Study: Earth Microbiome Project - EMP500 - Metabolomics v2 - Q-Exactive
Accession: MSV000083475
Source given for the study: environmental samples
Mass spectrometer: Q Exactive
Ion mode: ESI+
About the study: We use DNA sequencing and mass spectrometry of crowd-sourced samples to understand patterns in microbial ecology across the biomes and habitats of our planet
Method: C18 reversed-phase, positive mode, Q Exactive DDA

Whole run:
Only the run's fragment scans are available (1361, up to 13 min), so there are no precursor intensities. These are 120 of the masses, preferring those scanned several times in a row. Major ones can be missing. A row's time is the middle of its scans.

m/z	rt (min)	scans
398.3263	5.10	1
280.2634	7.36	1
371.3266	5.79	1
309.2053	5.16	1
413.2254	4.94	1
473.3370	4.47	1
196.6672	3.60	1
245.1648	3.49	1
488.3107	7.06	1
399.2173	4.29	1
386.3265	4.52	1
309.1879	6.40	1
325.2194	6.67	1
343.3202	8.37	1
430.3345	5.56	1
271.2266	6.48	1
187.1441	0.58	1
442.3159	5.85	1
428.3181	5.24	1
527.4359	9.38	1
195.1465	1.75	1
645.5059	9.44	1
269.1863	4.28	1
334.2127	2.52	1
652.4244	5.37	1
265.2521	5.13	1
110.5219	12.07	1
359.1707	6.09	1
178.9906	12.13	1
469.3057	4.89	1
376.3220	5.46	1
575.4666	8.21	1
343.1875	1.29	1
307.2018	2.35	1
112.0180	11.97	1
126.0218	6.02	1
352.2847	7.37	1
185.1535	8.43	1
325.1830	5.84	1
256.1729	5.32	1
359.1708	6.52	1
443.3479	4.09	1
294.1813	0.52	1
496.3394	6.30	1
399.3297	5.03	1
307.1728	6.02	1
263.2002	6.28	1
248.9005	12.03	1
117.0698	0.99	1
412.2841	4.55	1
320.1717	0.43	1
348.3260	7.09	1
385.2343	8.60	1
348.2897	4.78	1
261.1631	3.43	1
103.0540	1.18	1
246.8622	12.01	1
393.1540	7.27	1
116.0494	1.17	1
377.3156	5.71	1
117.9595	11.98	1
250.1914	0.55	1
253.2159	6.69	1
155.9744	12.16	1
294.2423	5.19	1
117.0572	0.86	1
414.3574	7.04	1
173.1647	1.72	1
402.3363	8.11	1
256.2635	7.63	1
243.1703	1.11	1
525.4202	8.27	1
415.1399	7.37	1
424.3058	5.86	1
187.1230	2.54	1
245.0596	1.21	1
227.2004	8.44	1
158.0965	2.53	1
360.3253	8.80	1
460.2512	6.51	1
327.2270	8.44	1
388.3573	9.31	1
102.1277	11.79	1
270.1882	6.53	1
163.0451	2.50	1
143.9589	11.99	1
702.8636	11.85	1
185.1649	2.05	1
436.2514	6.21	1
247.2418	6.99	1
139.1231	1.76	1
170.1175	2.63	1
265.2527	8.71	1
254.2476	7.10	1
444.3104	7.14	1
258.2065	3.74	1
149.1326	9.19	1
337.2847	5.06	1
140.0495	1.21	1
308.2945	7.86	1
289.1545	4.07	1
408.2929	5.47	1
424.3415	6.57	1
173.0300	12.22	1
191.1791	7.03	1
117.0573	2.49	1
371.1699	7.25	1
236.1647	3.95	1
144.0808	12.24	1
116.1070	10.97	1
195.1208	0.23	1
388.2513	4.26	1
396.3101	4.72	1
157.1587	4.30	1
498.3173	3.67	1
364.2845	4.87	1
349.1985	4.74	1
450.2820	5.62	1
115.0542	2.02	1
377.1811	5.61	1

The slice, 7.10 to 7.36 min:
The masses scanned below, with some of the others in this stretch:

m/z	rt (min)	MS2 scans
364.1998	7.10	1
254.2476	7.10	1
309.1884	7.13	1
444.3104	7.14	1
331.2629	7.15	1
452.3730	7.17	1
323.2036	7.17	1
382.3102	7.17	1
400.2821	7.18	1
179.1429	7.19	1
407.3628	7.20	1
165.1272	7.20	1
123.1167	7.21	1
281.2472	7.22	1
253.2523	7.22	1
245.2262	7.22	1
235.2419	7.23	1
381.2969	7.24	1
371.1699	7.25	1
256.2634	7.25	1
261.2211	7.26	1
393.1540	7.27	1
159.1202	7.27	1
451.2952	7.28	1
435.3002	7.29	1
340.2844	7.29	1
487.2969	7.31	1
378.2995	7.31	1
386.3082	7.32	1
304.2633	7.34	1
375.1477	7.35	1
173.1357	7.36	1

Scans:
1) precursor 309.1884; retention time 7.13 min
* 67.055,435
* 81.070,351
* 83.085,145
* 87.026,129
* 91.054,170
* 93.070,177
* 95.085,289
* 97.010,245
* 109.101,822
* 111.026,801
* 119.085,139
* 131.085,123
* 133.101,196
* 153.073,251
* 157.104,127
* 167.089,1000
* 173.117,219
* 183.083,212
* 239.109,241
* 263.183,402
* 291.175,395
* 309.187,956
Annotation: Tentative composition C18H29O2S+.
Assigned peaks: 309.187 C18H29O2S+ (precursor); 263.183 C17H27S+; 239.109 C13H19O2S+; 183.083 C10H15OS+; 167.089 C10H15S+; 157.104 C9H17S+; 153.073 C9H13S+; 133.101 C10H13+; 131.085 C10H11+; 119.085 C9H11+; 111.026 C6H7S+; 109.101 C8H13+; 97.010 C5H5S+; 95.085 C7H11+; 93.070 C7H9+; 91.054 C7H7+; 87.026 C4H7S+; 83.085 C6H11+; 81.070 C6H9+; 67.055 C5H7+

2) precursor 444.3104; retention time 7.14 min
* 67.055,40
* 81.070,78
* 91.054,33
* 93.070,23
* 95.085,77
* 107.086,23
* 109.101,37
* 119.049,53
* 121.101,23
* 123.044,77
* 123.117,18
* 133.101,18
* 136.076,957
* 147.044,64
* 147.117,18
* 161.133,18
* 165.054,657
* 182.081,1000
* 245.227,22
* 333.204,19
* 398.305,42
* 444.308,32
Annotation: Tentatively the lipid FA 18:2 amide of tyrosine (C27H41NO4, [M+H]+).
Assigned peaks: 444.308 C27H42NO4+ (precursor); 398.305 C26H40NO2+; 182.081 C9H12NO3+; 165.054 C9H9O3+; 147.044 C9H7O2+; 136.076 C8H10NO+; 123.044 C7H7O2+; 119.049 C8H7O+; 95.085 C7H11+; 81.070 C6H9+; 67.055 C5H7+

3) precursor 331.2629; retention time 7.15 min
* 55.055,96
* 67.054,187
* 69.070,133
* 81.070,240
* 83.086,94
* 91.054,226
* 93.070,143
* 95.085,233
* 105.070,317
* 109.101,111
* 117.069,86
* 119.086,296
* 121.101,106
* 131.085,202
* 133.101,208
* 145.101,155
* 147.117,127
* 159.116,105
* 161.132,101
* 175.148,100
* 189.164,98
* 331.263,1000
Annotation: Likely formula C22H34O2 ([M+H]+, ion C22H35O2+).
Assigned peaks: 331.263 C22H35O2+ (precursor); 189.164 C14H21+; 175.148 C13H19+; 161.132 C12H17+; 159.116 C12H15+; 147.117 C11H15+; 145.101 C11H13+; 133.101 C10H13+; 131.085 C10H11+; 121.101 C9H13+; 119.086 C9H11+; 117.069 C9H9+; 109.101 C8H13+; 105.070 C8H9+; 95.085 C7H11+; 93.070 C7H9+; 91.054 C7H7+; 83.086 C6H11+; 81.070 C6H9+; 69.070 C5H9+; 67.054 C5H7+; 55.055 C4H7+

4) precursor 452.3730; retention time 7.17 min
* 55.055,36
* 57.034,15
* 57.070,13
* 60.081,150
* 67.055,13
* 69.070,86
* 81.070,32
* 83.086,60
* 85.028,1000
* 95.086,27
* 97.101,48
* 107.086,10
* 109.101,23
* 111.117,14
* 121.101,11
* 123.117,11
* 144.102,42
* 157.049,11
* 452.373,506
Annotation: Ion formula C27H50NO4+; adduct and structure open.
Assigned peaks: 452.373 C27H50NO4+ (precursor); 144.102 C7H14NO2+; 97.101 C7H13+; 85.028 C4H5O2+; 83.086 C6H11+; 69.070 C5H9+; 60.081 C3H10N+

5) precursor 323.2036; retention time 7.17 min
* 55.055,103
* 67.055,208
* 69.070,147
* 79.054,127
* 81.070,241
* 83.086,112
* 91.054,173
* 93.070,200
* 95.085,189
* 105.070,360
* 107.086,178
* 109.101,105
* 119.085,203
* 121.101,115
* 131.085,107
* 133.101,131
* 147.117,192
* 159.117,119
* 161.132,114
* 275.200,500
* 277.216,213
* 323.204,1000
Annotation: Tentative composition C19H31O2S+.
Assigned peaks: 323.204 C19H31O2S+ (precursor); 277.216 C18H29O2+; 275.200 C18H27O2+; 161.132 C12H17+; 159.117 C12H15+; 147.117 C11H15+; 133.101 C10H13+; 131.085 C10H11+; 121.101 C9H13+; 119.085 C9H11+; 109.101 C8H13+; 107.086 C8H11+; 105.070 C8H9+; 95.085 C7H11+; 93.070 C7H9+; 91.054 C7H7+; 83.086 C6H11+; 81.070 C6H9+; 79.054 C6H7+; 69.070 C5H9+; 67.055 C5H7+; 55.055 C4H7+

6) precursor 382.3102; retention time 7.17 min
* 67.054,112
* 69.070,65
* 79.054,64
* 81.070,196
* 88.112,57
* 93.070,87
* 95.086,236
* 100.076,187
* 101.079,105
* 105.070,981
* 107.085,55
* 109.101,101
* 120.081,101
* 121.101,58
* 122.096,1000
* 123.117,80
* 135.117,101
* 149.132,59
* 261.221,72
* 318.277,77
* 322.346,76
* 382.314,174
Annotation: Likely formula C26H39NO ([M+H]+, ion C26H40NO+).
Assigned peaks: 382.314 C26H40NO+ (precursor); 261.221 C18H29O+; 149.132 C11H17+; 135.117 C10H15+; 123.117 C9H15+; 122.096 C8H12N+; 121.101 C9H13+; 120.081 C8H10N+; 109.101 C8H13+; 107.085 C8H11+; 105.070 C8H9+; 100.076 C5H10NO+; 95.086 C7H11+; 93.070 C7H9+; 88.112 C5H14N+; 81.070 C6H9+; 79.054 C6H7+; 69.070 C5H9+; 67.054 C5H7+

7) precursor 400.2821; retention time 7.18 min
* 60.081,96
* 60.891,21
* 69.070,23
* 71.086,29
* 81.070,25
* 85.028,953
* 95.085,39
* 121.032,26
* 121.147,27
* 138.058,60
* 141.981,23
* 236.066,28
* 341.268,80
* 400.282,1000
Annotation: Likely formula C23H39NO3 ([M+Na]+, ion C23H39NNaO3+). Another ion of the same compound would help confirm this.
Assigned peaks: 400.282 C23H39NNaO3+ (precursor); 95.085 C7H11+; 85.028 C4H5O2+; 60.081 C3H10N+

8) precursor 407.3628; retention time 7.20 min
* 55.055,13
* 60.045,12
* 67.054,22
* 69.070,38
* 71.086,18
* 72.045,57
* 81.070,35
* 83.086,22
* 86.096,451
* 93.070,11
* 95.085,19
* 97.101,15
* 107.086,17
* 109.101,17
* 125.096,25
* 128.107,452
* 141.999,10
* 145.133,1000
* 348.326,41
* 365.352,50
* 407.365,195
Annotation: Likely formula C25H46N2O2 ([M+H]+, ion C25H47N2O2+).
Assigned peaks: 407.365 C25H47N2O2+ (precursor); 365.352 C23H45N2O+; 348.326 C23H42NO+; 145.133 C7H17N2O+; 128.107 C7H14NO+; 86.096 C5H12N+; 72.045 C3H6NO+

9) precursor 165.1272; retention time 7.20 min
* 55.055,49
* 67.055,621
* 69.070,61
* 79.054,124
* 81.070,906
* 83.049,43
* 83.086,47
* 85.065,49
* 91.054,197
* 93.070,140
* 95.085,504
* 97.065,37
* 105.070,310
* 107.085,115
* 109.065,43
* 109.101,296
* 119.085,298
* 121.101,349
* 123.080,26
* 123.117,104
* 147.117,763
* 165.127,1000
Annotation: Ion formula C11H17O+; adduct and structure open. Likely class: Organooxygen compounds.
Assigned peaks: 165.127 C11H17O+ (precursor); 147.117 C11H15+; 123.117 C9H15+; 121.101 C9H13+; 119.085 C9H11+; 109.101 C8H13+; 109.065 C7H9O+; 107.085 C8H11+; 105.070 C8H9+; 97.065 C6H9O+; 95.085 C7H11+; 93.070 C7H9+; 91.054 C7H7+; 85.065 C5H9O+; 83.086 C6H11+; 83.049 C5H7O+; 81.070 C6H9+; 79.054 C6H7+; 69.070 C5H9+; 67.055 C5H7+; 55.055 C4H7+

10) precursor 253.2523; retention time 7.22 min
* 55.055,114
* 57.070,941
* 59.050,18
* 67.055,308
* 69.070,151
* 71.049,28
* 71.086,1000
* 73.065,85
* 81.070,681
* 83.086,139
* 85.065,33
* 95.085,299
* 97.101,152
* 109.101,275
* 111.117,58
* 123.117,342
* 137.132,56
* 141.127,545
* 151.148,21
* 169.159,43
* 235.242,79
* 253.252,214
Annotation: Ion formula C17H33O+; adduct and structure open.
Assigned peaks: 253.252 C17H33O+ (precursor); 235.242 C17H31+; 169.159 C11H21O+; 141.127 C9H17O+; 137.132 C10H17+; 123.117 C9H15+; 111.117 C8H15+; 109.101 C8H13+; 97.101 C7H13+; 95.085 C7H11+; 83.086 C6H11+; 81.070 C6H9+; 73.065 C4H9O+; 71.086 C5H11+; 69.070 C5H9+; 67.055 C5H7+; 57.070 C4H9+; 55.055 C4H7+

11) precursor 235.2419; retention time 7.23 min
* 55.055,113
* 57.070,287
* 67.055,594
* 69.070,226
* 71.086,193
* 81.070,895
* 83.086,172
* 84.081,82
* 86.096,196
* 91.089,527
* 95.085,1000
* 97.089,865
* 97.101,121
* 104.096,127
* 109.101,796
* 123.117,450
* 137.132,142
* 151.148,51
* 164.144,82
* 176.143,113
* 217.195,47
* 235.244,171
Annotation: Small ions: 151.148 C11H19+, 137.132 C10H17+, 123.117 C9H15+, 109.101 C8H13+, 97.101 C7H13+, 95.085 C7H11+, 83.086 C6H11+, 81.070 C6H9+, 71.086 C5H11+, 69.070 C5H9+, 67.055 C5H7+, 57.070 C4H9+, 55.055 C4H7+.

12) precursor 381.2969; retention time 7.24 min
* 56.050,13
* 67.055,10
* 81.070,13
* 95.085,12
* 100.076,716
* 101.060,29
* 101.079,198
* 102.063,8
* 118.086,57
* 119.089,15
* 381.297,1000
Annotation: Small ions: 118.086 C5H12NO2+, 100.076 C5H10NO+.

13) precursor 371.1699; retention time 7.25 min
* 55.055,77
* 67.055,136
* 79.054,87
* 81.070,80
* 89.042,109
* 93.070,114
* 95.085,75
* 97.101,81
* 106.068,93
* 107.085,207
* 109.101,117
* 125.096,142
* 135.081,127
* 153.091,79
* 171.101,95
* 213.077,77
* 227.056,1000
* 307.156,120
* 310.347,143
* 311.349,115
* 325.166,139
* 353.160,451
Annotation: Neutral losses: H2O to 353.160. Small ions: 171.101 C9H15O3+, 153.091 C9H13O2+, 135.081 C9H11O+, 125.096 C8H13O+, 109.101 C8H13+, 107.085 C8H11+, 97.101 C7H13+, 95.085 C7H11+, 93.070 C7H9+, 81.070 C6H9+, 79.054 C6H7+, 67.055 C5H7+, 55.055 C4H7+.

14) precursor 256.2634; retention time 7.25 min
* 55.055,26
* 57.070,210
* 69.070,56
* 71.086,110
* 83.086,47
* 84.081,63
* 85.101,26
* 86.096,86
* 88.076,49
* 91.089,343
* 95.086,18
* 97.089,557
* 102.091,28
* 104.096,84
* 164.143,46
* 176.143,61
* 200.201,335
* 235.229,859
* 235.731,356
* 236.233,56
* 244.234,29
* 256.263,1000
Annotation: Likely formula C16H33NO ([M+H]+, ion C16H34NO+).

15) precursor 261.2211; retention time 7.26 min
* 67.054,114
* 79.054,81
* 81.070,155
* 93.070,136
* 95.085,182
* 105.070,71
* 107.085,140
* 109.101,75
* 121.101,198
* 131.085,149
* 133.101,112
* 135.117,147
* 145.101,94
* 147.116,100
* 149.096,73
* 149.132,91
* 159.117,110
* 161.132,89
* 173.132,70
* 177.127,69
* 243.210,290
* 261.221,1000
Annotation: Tentatively the lipid FA 18:3 (C18H30O2, [M+H-H2O]+).
Assigned peaks: 261.221 C18H29O+ (precursor); 243.210 C18H27+; 177.127 C12H17O+; 173.132 C13H17+; 161.132 C12H17+; 159.117 C12H15+; 149.132 C11H17+; 149.096 C10H13O+; 147.116 C11H15+; 145.101 C11H13+; 135.117 C10H15+; 133.101 C10H13+; 131.085 C10H11+; 121.101 C9H13+; 109.101 C8H13+; 107.085 C8H11+; 105.070 C8H9+; 95.085 C7H11+; 93.070 C7H9+; 81.070 C6H9+; 79.054 C6H7+; 67.054 C5H7+

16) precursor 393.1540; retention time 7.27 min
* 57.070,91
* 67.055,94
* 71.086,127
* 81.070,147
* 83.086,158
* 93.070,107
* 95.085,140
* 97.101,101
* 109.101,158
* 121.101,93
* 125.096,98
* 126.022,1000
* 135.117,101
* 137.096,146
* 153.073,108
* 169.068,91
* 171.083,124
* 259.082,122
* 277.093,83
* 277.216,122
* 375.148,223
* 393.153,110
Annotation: Small ions: 137.096 C9H13O+, 135.117 C10H15+, 125.096 C8H13O+, 121.101 C9H13+, 109.101 C8H13+, 97.101 C7H13+, 95.085 C7H11+, 93.070 C7H9+, 83.086 C6H11+, 81.070 C6H9+, 71.086 C5H11+, 67.055 C5H7+, 57.070 C4H9+.

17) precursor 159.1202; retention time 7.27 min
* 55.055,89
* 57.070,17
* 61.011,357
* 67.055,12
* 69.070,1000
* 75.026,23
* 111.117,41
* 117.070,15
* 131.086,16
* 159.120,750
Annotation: Ion formula C9H19S+; adduct and structure open.
Assigned peaks: 159.120 C9H19S+ (precursor); 111.117 C8H15+; 69.070 C5H9+; 61.011 C2H5S+; 55.055 C4H7+

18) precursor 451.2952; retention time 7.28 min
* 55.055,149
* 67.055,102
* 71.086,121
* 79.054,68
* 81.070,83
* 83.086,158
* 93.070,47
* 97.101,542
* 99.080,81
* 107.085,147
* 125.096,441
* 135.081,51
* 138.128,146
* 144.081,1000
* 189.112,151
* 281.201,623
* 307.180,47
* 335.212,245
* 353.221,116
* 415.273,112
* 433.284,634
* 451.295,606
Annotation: Likely formula C28H38N2O3 ([M+H]+, ion C28H39N2O3+).
Assigned peaks: 451.295 C28H39N2O3+ (precursor); 433.284 C28H37N2O2+; 415.273 C28H35N2O+; 335.212 C22H27N2O+; 307.180 C20H23N2O+; 281.201 C19H25N2+; 144.081 C10H10N+; 138.128 C9H16N+; 135.081 C9H11O+; 125.096 C8H13O+; 107.085 C8H11+; 99.080 C6H11O+; 97.101 C7H13+; 93.070 C7H9+; 83.086 C6H11+; 81.070 C6H9+; 79.054 C6H7+; 71.086 C5H11+; 67.055 C5H7+; 55.055 C4H7+

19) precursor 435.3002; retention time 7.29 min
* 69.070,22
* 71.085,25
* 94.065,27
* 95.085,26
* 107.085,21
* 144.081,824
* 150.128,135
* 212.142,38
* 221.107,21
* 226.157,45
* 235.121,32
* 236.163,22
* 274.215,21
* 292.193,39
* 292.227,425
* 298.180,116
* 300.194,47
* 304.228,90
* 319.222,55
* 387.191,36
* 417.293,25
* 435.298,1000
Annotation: Ion formula C28H39N2O2+; adduct and structure open.
Assigned peaks: 435.298 C28H39N2O2+ (precursor); 304.228 C19H30NO2+; 298.180 C19H24NO2+; 292.227 C18H30NO2+; 150.128 C10H16N+; 144.081 C10H10N+

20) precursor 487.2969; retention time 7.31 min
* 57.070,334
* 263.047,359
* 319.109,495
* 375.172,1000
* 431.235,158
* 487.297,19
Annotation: [M+H]+ of C29H43O4P; best candidate, uncertain: CC(C)(C)c1cc2c(c(C(C)(C)C)c1)OP(=O)(O)Oc1c(cc(C(C)(C)C)cc1C(C)(C)C)C2. Likely class: Organic phosphoric acids and derivatives.
Ranked candidates for C29H43O4P [M+H]+: 0.54 CC(C)(C)c1cc2c(c(C(C)(C)C)c1)OP(=O)(O)Oc1c(cc(C(C)(C)C)cc1C(C)(C)C)C2; 0.04 CC(C)(C)c1ccc2c(C(C)(C)C)c1Cc1c(C(C)(C)C)ccc(c1C(C)(C)C)OP(=O)(O)O2; 0.04 COP1(=O)Oc2c(cc(C(C)(C)C)cc2C(C)(C)C)-c2cc(C(C)(C)C)cc(C(C)(C)C)c2O1; 0.04 CC(C)(C)c1cc2c(c(C(C)(C)C)c1)Cc1c(cc(C(C)(C)C)cc1C(C)(C)C)OP(=O)(O)O2; 0.34 something else
Assigned peaks: 487.297 C29H44O4P+ (precursor); 431.235 C25H36O4P+; 375.172 C21H28O4P+; 319.109 C17H20O4P+; 263.047 C13H12O4P+; 57.070 C4H9+

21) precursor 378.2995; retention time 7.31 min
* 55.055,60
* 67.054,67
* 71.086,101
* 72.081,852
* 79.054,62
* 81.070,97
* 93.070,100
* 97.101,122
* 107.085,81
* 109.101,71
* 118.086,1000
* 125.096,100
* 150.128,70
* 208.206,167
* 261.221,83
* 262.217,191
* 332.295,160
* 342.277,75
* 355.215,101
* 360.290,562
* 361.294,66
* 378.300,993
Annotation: Ion formula C23H40NO3+; adduct and structure open.
Assigned peaks: 378.300 C23H40NO3+ (precursor); 360.290 C23H38NO2+; 332.295 C22H38NO+; 262.217 C17H28NO+; 261.221 C18H29O+; 208.206 C14H26N+; 150.128 C10H16N+; 125.096 C8H13O+; 118.086 C5H12NO2+; 109.101 C8H13+; 107.085 C8H11+; 97.101 C7H13+; 93.070 C7H9+; 81.070 C6H9+; 79.054 C6H7+; 72.081 C4H10N+; 71.086 C5H11+; 67.054 C5H7+; 55.055 C4H7+

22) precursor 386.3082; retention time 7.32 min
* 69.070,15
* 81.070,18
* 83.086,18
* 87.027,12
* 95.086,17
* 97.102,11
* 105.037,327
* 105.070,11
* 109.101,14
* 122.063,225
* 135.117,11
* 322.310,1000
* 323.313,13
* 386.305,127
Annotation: Likely formula C22H43NO2S ([M+H]+, ion C22H44NO2S+).
Ranked candidates for C22H43NO2S [M+H]+: 0.19 CCCCCCCCC=CCCCCCCCC(=O)NCCCS(C)=O (in silico); 0.81 something else
Assigned peaks: 386.305 C22H44NO2S+ (precursor); 322.310 C21H40NO+; 122.063 C4H12NOS+; 105.037 C4H9OS+

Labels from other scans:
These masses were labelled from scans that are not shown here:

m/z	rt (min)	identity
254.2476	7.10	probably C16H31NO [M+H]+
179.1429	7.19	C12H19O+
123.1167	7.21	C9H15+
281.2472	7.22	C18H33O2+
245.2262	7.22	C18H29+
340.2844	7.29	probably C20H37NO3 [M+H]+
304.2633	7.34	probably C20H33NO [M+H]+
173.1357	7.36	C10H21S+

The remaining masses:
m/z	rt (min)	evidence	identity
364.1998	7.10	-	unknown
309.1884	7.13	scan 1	tentatively C18H29O2S+
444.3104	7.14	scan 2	tentatively FA 18:2 amide of tyrosine, C27H41NO4 [M+H]+
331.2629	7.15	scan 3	probably C22H34O2 [M+H]+
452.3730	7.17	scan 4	C27H50NO4+
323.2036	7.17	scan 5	tentatively C19H31O2S+
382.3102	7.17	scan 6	probably C26H39NO [M+H]+
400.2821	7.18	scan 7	probably C23H39NO3 [M+Na]+
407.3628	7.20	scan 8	probably C25H46N2O2 [M+H]+
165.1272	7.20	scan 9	C11H17O+
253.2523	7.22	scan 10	C17H33O+
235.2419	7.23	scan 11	unknown
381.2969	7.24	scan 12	unknown
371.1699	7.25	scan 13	unknown
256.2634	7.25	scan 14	probably C16H33NO [M+H]+
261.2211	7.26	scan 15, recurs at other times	tentatively FA 18:3, C18H30O2 [M+H-H2O]+ (perhaps background, or a peak's tail)
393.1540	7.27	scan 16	unknown
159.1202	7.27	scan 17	C9H19S+
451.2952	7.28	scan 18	probably C28H38N2O3 [M+H]+
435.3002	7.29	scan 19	C28H39N2O2+
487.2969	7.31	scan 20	tentatively CC(C)(C)c1cc2c(c(C(C)(C)C)c1)OP(=O)(O)Oc1c(cc(C(C)(C)C)cc1C(C)(C)C)C2, C29H43O4P [M+H]+, usually a lab contaminant
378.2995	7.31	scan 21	C23H40NO3+
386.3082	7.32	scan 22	probably C22H43NO2S [M+H]+
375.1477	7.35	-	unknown